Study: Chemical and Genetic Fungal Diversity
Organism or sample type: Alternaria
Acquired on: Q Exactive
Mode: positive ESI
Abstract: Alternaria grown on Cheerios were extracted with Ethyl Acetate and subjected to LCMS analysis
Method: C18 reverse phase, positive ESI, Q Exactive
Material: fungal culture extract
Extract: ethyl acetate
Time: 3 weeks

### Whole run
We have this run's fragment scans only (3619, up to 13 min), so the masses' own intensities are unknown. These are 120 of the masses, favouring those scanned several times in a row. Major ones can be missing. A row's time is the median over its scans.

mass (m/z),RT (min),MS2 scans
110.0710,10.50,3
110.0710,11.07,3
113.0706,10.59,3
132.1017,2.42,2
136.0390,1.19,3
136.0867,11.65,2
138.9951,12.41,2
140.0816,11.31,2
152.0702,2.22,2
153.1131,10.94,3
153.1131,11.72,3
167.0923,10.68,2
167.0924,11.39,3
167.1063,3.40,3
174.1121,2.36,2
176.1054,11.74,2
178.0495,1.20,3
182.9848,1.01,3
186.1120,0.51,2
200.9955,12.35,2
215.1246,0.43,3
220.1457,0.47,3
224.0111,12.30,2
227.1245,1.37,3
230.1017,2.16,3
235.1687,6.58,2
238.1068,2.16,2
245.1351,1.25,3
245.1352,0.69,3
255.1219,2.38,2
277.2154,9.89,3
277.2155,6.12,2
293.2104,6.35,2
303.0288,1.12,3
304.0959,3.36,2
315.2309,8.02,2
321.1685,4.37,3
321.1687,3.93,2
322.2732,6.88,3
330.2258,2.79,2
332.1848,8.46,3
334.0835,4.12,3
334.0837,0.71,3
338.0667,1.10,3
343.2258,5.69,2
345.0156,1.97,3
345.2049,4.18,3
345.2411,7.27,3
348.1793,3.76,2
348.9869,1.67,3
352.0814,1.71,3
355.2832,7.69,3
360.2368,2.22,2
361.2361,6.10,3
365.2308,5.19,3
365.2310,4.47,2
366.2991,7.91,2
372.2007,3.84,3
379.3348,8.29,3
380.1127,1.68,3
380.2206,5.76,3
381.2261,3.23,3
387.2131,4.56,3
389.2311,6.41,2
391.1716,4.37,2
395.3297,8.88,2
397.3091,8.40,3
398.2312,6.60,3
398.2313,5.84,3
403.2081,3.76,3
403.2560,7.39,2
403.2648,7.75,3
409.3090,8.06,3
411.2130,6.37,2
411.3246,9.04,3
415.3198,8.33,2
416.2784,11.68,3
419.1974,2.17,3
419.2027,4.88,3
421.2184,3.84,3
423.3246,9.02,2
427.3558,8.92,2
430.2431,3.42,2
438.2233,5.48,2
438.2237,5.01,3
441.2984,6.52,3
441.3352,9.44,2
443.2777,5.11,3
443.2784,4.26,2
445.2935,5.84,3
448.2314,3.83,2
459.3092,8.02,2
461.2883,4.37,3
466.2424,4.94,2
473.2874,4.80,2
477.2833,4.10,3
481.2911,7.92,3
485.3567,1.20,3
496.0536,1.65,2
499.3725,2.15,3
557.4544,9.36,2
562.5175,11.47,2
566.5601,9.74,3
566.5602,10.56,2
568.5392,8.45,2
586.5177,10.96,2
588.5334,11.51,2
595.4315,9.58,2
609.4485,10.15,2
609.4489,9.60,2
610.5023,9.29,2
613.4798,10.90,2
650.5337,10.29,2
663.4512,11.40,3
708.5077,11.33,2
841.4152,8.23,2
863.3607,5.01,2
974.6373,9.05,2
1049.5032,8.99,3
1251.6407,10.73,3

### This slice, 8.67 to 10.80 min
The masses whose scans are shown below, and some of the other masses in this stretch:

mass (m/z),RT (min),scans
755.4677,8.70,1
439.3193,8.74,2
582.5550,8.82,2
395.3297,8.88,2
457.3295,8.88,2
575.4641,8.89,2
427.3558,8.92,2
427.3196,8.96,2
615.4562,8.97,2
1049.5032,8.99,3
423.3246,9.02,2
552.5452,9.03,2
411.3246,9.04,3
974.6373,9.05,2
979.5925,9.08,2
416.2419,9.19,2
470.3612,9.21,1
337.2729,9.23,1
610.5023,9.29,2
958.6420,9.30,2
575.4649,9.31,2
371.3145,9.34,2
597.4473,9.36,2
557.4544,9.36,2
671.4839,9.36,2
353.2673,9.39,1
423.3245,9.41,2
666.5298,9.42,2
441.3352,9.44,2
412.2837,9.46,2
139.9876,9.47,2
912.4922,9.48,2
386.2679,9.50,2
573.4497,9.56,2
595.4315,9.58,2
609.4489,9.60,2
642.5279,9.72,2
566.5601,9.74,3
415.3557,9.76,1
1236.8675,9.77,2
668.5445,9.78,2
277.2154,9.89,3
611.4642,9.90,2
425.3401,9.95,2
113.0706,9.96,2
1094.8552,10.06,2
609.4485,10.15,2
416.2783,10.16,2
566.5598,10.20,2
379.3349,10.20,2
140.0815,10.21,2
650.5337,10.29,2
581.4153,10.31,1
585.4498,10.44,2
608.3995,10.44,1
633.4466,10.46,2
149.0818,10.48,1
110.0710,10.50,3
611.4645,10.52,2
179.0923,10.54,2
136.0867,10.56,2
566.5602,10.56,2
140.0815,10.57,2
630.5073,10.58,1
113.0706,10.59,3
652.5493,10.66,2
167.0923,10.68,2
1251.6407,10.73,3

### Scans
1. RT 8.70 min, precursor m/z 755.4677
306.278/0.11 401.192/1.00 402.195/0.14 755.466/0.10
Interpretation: Candidate ion formulas, none certain: C39H67N2O12+ 0.11. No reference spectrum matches.

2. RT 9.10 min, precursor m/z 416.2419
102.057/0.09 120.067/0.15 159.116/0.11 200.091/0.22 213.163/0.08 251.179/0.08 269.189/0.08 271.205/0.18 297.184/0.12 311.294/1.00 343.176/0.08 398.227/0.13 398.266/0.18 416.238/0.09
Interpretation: Best ion formula, uncertain: C24H34NO5+. Some main peaks are unassigned, so the spectrum may be mixed.

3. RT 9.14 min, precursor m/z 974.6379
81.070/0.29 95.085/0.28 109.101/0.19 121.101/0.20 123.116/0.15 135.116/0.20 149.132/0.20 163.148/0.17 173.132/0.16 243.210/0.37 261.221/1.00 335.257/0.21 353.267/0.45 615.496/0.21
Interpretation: By mass alone: 173.132 C13H17+, 163.148 C12H19+, 149.132 C11H17+, 135.116 C10H15+, 123.116 C9H15+, 109.101 C8H13+, 95.085 C7H11+, 81.070 C6H9+. No formula scored well. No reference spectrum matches.

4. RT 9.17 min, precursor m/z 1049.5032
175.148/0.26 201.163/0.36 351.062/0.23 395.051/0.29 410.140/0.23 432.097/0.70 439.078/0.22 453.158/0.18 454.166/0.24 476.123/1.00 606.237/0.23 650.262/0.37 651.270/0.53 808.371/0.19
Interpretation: No formula scored well. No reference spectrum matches.

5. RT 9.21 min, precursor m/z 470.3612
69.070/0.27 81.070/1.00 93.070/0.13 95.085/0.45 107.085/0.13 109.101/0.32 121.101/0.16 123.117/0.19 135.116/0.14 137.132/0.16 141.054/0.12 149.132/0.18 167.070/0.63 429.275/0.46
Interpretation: Composition C30H48NO3+; not identified further. (p = 1.00). Class: Prenol lipids.
Annotated peaks: 69.070 C5H9+; 81.070 C6H9+; 93.070 C7H9+; 95.085 C7H11+; 107.085 C8H11+; 109.101 C8H13+; 123.117 C9H15+; 135.116 C10H15+; 137.132 C10H17+; 141.054 C7H9O3+; 149.132 C11H17+; 167.070 C9H11O3+

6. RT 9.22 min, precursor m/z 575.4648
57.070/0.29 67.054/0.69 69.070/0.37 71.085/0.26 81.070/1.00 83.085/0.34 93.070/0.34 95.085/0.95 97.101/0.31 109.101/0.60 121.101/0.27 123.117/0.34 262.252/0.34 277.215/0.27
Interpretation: Best ion formula, uncertain: C36H63O5+.
Annotated peaks: 57.070 C4H9+; 67.054 C5H7+; 69.070 C5H9+; 71.085 C5H11+; 81.070 C6H9+; 83.085 C6H11+; 93.070 C7H9+; 95.085 C7H11+; 97.101 C7H13+; 109.101 C8H13+; 123.117 C9H15+; 277.215 C18H29O2+

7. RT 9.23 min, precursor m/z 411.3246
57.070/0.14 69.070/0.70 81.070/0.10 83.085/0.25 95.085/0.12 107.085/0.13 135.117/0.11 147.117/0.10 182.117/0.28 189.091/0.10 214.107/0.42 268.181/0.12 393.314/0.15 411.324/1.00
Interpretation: Composition C28H43O2+; not identified further. (p = 0.97). Class: Steroids and steroid derivatives. A better scan would help confirm this.
Annotated peaks: 57.070 C4H9+; 69.070 C5H9+; 81.070 C6H9+; 83.085 C6H11+; 95.085 C7H11+; 107.085 C8H11+; 135.117 C10H15+; 147.117 C11H15+; 189.091 C12H13O2+; 268.181 C19H24O+•; 393.314 C28H41O+ (H2O lost); 411.324 C28H43O2+ precursor
Candidates for C28H44O3 [M+H-H2O]+, with the chance of each: Ergosterol peroxide, CC(C)C(C)C=CC(C)C1CCC2C1(C)CCC1C23C=CC2(CC(O)CCC12C)OO3, p=0.08; CC(C)C(C)C=CC(C)C1CCC2C(=CC3OOCC4=C3CC(O)CC4)CCCC21C, p=0.04; not listed, p=0.88

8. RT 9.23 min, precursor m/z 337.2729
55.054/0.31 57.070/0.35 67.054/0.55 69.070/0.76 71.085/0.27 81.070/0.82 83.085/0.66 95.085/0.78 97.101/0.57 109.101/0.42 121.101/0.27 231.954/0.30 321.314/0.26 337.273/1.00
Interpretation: A weak lead: MG 18:2, C21H38O4, [M+H-H2O]+. (p = 0.68).
Annotated peaks: 55.054 C4H7+; 57.070 C4H9+; 67.054 C5H7+; 69.070 C5H9+; 71.085 C5H11+; 81.070 C6H9+; 83.085 C6H11+; 95.085 C7H11+; 97.101 C7H13+; 109.101 C8H13+; 337.273 C21H37O3+ precursor

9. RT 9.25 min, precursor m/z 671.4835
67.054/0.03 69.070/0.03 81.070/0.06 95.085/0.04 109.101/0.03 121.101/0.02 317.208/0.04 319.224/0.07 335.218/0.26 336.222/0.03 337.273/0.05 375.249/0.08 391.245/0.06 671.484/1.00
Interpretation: Best ion formula, uncertain: C39H68NaO7+.
Annotated peaks: 67.054 C5H7+; 69.070 C5H9+; 81.070 C6H9+; 95.085 C7H11+; 109.101 C8H13+; 317.208 C18H30NaO3+; 319.224 C18H32NaO3+; 335.218 C18H32NaO4+; 337.273 C21H37O3+; 375.249 C21H36NaO4+; 391.245 C21H36NaO5+; 671.484 C39H68NaO7+ precursor

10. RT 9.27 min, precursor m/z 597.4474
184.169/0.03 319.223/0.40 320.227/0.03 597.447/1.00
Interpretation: Best ion formula, uncertain: C36H62NaO5+. (p = 0.64).
Annotated peaks: 319.223 C18H32NaO3+; 597.447 C36H62NaO5+ precursor
Candidates for C36H62O5 [M+Na]+, with the chance of each: CCC=CCC=CCC(O)CCCCCCCCC(=O)OC(CC=CCC=CCC)CCCCCCCCC(=O)O, p=0.10; CCC=CCCC(O)CC=CCCCCCCCC(=O)OC(CC=CCCCCCCCC(=O)O)CCC=CCC, p=0.05; not listed, p=0.85

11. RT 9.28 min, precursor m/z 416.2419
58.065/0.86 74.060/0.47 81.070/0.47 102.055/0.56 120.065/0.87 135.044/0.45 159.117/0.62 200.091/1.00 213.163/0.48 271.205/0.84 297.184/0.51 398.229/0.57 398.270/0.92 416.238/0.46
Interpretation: Ion C24H34NO5+, likely [M+H]+ of C24H33NO5; structure open. (p = 0.88).
Annotated peaks: 58.065 C3H8N+; 74.060 C3H8NO+; 81.070 C6H9+; 102.055 C4H8NO2+; 120.065 C4H10NO3+; 135.044 C8H7O2+; 159.117 C12H15+; 200.091 C9H14NO4+; 213.163 C16H21+; 271.205 C19H27O+; 297.184 C20H25O2+; 416.238 C24H34NO5+ precursor

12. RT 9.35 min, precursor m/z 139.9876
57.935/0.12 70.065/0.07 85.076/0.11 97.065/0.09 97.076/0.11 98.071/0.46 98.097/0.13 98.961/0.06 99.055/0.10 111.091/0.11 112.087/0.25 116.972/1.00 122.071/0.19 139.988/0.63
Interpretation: No formula scored well. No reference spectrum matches.

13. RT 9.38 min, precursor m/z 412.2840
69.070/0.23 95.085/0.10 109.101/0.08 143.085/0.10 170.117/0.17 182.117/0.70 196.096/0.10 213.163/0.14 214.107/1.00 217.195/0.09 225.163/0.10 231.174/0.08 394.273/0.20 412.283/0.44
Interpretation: Composition C26H38NO3+; not identified further. (p = 0.99). Class: Prenol lipids.
Annotated peaks: 69.070 C5H9+; 95.085 C7H11+; 109.101 C8H13+; 143.085 C11H11+; 170.117 C9H16NO2+; 182.117 C10H16NO2+; 196.096 C10H14NO3+; 213.163 C16H21+; 217.195 C16H25+; 225.163 C17H21+; 231.174 C16H23O+; 394.273 C26H36NO2+ (H2O lost); 412.283 C26H38NO3+ precursor

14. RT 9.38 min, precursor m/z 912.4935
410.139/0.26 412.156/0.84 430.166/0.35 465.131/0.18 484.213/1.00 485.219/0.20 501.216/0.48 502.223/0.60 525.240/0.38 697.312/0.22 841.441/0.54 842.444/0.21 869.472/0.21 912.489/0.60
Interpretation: No formula scored well. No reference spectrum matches.

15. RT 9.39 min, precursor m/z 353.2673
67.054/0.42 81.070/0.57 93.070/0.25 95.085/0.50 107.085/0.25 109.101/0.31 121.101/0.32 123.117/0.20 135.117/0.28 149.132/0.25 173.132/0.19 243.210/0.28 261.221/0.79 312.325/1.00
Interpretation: Composition C21H37O4+; not identified further. (p = 1.00).
Annotated peaks: 67.054 C5H7+; 81.070 C6H9+; 93.070 C7H9+; 95.085 C7H11+; 107.085 C8H11+; 109.101 C8H13+; 123.117 C9H15+; 135.117 C10H15+; 149.132 C11H17+; 173.132 C13H17+; 243.210 C18H27+; 261.221 C18H29O+ (C3H8O3 lost)

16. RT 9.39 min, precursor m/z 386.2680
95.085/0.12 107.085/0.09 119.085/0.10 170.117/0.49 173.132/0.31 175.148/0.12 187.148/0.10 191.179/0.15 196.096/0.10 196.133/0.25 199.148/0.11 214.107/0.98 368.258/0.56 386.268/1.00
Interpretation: Ion C24H36NO3+, likely [M+H]+ of C24H35NO3; structure open. (p = 0.90).
Annotated peaks: 95.085 C7H11+; 107.085 C8H11+; 119.085 C9H11+; 170.117 C9H16NO2+; 173.132 C13H17+; 175.148 C13H19+; 187.148 C14H19+; 191.179 C14H23+; 196.096 C10H14NO3+; 196.133 C11H18NO2+; 199.148 C15H19+; 368.258 C24H34NO2+ (H2O lost); 386.268 C24H36NO3+ precursor

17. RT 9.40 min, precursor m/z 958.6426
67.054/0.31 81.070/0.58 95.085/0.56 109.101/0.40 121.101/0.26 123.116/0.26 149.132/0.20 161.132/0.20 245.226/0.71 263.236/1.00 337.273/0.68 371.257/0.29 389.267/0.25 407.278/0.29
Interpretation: By mass alone: 161.132 C12H17+, 149.132 C11H17+, 123.116 C9H15+, 109.101 C8H13+, 95.085 C7H11+, 81.070 C6H9+, 67.054 C5H7+. No formula scored well. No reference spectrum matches.

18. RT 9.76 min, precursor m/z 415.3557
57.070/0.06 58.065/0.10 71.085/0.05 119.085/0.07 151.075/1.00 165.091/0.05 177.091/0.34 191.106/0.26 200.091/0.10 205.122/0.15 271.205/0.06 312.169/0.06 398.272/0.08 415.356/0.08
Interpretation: Best ion formula, uncertain: C28H47O2+. (p = 0.58).
Annotated peaks: 57.070 C4H9+; 71.085 C5H11+; 119.085 C9H11+; 151.075 C9H11O2+; 165.091 C10H13O2+; 177.091 C11H13O2+; 191.106 C12H15O2+; 205.122 C13H17O2+; 271.205 C19H27O+; 415.356 C28H47O2+ precursor
Candidates for C28H46O2 [M+H]+, with the chance of each: dehydro-gamma-tocopherol, Cc1c(O)cc2c(c1C)OC(C)(CCCC(C)CCCC(C)CCCC(C)C)C=C2, p=0.08; CC(=CCCC(C)CCCC1(C)CCc2c(C)c(O)cc(C)c2O1)CCCC(C)C, p=0.06; not listed, p=0.86

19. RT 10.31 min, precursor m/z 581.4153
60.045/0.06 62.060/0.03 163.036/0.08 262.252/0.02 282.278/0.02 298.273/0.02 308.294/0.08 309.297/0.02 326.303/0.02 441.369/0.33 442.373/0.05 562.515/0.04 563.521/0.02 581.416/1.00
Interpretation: Composition C35H58NaO5+; not identified further. Another ion of the same compound would help confirm this. (p = 0.97).
Annotated peaks: 163.036 C7H8NaO3+; 441.369 C28H50NaO2+; 581.416 C35H58NaO5+ precursor

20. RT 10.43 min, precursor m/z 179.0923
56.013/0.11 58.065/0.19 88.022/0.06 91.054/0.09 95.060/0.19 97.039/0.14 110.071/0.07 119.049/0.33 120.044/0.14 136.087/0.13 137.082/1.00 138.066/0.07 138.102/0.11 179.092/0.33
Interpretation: Composition C8H11N4O+; not identified further. (p = 0.99).
Annotated peaks: 56.013 C2H2NO+; 58.065 C3H8N+; 95.060 C5H7N2+ (C3H4N2O lost); 97.039 C4H5N2O+ (C4H6N2 lost); 110.071 C5H8N3+ (C3H3NO lost); 120.044 C7H6NO+ (CH5N3 lost); 136.087 C7H10N3+ (HNCO lost); 137.082 C6H9N4+ (C2H2O lost); 138.066 C6H8N3O+ (C2H3N lost); 179.092 C8H11N4O+ precursor

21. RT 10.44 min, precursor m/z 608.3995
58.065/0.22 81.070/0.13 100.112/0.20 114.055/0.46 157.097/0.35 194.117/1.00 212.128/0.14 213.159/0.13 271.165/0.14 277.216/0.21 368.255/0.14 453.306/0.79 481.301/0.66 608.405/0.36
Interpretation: Ion C31H54N5O7+, likely [M+H]+ of C31H53N5O7; structure open. (p = 0.96). Class: Peptidomimetics.
Annotated peaks: 58.065 C3H8N+; 81.070 C6H9+; 100.112 C6H14N+; 114.055 C5H8NO2+; 157.097 C7H13N2O2+; 194.117 C11H16NO2+; 212.128 C11H18NO3+; 213.159 C11H21N2O2+; 271.165 C13H23N2O4+; 277.216 C18H29O2+; 453.306 C23H41N4O5+; 481.301 C24H41N4O6+; 608.405 C31H54N5O7+ precursor
Candidates for C31H53N5O7 [M+H]+, with the chance of each: CCC(C)C1NC(=O)C2CCCN2C(=O)C(C(C)CC)OC(=O)CCNC(=O)C(C)N(C)C(=O)C(C(C)CC)N(C)C1=O, p=0.07; CCC(C)C1N=C(O)C2CCCN2C(=O)C(CC(C)C)OC(=O)CCN=C(O)C(C)N(C)C(=O)C(C(C)CC)N(C)C1=O, p=0.06; not listed, p=0.87

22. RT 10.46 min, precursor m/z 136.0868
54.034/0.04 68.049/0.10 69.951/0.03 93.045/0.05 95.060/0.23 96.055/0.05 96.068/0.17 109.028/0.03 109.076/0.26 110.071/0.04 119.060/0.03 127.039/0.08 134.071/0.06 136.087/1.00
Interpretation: Composition C7H10N3+; not identified further. (p = 1.00).
Annotated peaks: 54.034 C3H4N+ (C4H6N2 lost); 68.049 C4H6N+ (C3H4N2 lost); 93.045 C5H5N2+ (C2H5N lost); 95.060 C5H7N2+ (C2H3N lost); 96.055 C4H6N3+ (C3H4 lost); 109.076 C6H9N2+ (HCN lost); 110.071 C5H8N3+ (C2H2 lost); 119.060 C7H7N2+ (NH3 lost); 136.087 C7H10N3+ precursor

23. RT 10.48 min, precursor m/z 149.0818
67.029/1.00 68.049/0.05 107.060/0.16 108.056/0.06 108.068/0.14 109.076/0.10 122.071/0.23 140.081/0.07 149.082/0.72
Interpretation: Composition C7H9N4+; not identified further. (p = 1.00).
Annotated peaks: 67.029 C3H3N2+ (C4H6N2 lost); 68.049 C4H6N+ (C3H3N3 lost); 107.060 C6H7N2+ (CH2N2 lost); 108.056 C5H6N3+ (C2H3N lost); 108.068 C6H8N2+•; 109.076 C6H9N2+ (CN2 lost); 122.071 C6H8N3+ (HCN lost); 149.082 C7H9N4+ precursor

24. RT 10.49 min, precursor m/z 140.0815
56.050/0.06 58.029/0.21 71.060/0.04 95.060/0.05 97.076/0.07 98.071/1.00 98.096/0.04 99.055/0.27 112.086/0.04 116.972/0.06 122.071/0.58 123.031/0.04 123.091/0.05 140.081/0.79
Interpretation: Composition C6H10N3O+; not identified further. (p = 0.99).
Annotated peaks: 56.050 C3H6N+ (C3H4N2O lost); 58.029 C2H4NO+ (C4H6N2 lost); 71.060 C3H7N2+ (C3H3NO lost); 95.060 C5H7N2+ (CH3NO lost); 97.076 C5H9N2+ (HNCO lost); 98.071 C4H8N3+ (C2H2O lost); 99.055 C4H7N2O+ (C2H3N lost); 112.086 C5H10N3+ (CO lost); 122.071 C6H8N3+ (H2O lost); 140.081 C6H10N3O+ precursor

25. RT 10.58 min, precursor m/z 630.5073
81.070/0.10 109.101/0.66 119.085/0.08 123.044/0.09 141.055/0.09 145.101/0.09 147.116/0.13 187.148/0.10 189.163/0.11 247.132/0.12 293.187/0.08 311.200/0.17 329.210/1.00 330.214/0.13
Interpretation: Ion C39H68NO5+, likely [M+NH4]+ of C39H64O5; structure open. (p = 0.81).
Annotated peaks: 81.070 C6H9+; 109.101 C8H13+; 119.085 C9H11+; 123.044 C7H7O2+; 141.055 C7H9O3+; 145.101 C11H13+; 147.116 C11H15+; 187.148 C14H19+; 189.163 C14H21+; 247.132 C15H19O3+; 311.200 C21H27O2+; 329.210 C21H29O3+

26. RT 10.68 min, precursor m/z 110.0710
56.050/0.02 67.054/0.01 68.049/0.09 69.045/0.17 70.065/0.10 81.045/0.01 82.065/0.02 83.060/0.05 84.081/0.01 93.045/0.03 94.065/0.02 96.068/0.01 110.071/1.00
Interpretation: Composition C5H8N3+; not identified further. (p = 1.00).
Annotated peaks: 56.050 C3H6N+ (C2H2N2 lost); 68.049 C4H6N+ (CH2N2 lost); 69.045 C3H5N2+ (C2H3N lost); 70.065 C4H8N+ (CN2 lost); 81.045 C4H5N2+ (CH3N lost); 83.060 C4H7N2+ (HCN lost); 93.045 C5H5N2+ (NH3 lost); 110.071 C5H8N3+ precursor

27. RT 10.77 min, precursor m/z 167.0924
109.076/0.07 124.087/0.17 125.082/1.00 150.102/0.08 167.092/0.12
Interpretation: Ion C7H11N4O+, likely [M+H]+ of C7H10N4O; structure open. (p = 0.95).
Annotated peaks: 109.076 C6H9N2+ (CH2N2O lost); 124.087 C6H10N3+ (HNCO lost); 125.082 C5H9N4+ (C2H2O lost); 167.092 C7H11N4O+ precursor
Candidates for C7H10N4O [M+H]+, with the chance of each: CC(=O)Nc1nc(C)nc(C)n1 (in silico), p=0.06; CC(=O)Nc1nnc(C)c(C)n1 (in silico), p=0.05; N-[6-(methylamino)pyrimidin-4-yl]acetamide, CNc1cc(NC(C)=O)ncn1, p=0.04; not listed, p=0.85

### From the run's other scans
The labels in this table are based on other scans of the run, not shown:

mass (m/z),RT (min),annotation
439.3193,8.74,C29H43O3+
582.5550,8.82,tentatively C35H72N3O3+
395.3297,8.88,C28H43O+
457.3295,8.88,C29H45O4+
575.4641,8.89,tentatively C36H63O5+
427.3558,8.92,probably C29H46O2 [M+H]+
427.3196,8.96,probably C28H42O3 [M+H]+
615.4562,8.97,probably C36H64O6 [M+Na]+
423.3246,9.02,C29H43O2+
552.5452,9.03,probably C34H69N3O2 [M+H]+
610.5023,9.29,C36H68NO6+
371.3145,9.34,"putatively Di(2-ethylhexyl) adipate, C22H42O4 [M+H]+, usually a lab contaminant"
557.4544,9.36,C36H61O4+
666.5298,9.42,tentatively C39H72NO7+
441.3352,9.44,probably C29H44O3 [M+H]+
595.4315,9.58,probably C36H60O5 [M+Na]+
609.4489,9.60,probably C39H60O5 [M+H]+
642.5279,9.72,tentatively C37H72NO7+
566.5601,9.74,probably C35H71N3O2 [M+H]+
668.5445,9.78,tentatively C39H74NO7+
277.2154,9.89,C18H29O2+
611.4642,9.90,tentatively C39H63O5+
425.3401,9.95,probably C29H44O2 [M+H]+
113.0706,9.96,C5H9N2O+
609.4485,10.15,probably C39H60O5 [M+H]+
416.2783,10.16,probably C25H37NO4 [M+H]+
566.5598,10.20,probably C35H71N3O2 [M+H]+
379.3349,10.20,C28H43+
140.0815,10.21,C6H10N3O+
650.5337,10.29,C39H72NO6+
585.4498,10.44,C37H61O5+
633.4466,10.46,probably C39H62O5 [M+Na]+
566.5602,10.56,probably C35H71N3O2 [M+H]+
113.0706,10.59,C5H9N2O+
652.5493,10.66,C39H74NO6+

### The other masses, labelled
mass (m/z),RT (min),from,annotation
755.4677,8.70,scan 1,unknown
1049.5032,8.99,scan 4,unknown
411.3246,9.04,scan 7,probably C28H43O2+
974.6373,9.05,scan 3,unknown
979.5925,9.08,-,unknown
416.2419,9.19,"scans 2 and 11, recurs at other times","probably C24H33NO5 [M+H]+ (perhaps background, or a peak's tail)"
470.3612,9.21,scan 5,C30H48NO3+
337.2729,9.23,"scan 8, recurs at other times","tentatively MG 18:2, C21H38O4 [M+H-H2O]+ (perhaps background, or a peak's tail)"
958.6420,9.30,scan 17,unknown
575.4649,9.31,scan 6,tentatively C36H63O5+
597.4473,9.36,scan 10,tentatively C36H62NaO5+
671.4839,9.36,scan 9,tentatively C39H68NaO7+
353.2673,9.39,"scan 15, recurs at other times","C21H37O4+ (perhaps background, or a peak's tail)"
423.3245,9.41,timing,probably [M+H-H2O]+ of the molecule that gives 441.3352 (C29H44O3)
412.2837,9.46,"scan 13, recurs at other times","C26H38NO3+ (perhaps background, or a peak's tail)"
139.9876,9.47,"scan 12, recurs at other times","unknown (perhaps background, or a peak's tail)"
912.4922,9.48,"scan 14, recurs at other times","unknown (perhaps background, or a peak's tail)"
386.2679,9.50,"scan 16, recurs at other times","probably C24H35NO3 [M+H]+ (perhaps background, or a peak's tail)"
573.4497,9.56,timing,probably [M+H]+ of the molecule that gives 595.4315 (C36H60O5)
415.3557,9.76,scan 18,tentatively C28H47O2+
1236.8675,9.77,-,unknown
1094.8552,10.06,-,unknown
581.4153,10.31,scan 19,probably C35H58NaO5+
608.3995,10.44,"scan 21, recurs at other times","probably C31H53N5O7 [M+H]+ (perhaps background, or a peak's tail)"
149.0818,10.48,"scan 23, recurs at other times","C7H9N4+ (perhaps background, or a peak's tail)"
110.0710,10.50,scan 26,C5H8N3+
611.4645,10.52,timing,probably [M+H]+ of the molecule that gives 633.4466 (C39H62O5)
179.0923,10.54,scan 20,C8H11N4O+
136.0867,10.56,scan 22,C7H10N3+
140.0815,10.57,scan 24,C6H10N3O+
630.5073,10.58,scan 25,probably C39H64O5 [M+NH4]+
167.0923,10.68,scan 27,probably C7H10N4O [M+H]+
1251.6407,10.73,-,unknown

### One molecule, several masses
- At 9.44 min, 2 masses probably come from one molecule, C29H44O3: 441.3352 [M+H]+ and 423.3245 [M+H-H2O]+.
- At 9.58 min, 2 masses probably come from one molecule, C36H60O5: 595.4315 [M+Na]+ and 573.4497 [M+H]+.
- At 10.46 min, 2 masses probably come from one molecule, C39H62O5: 633.4466 [M+Na]+ and 611.4645 [M+H]+.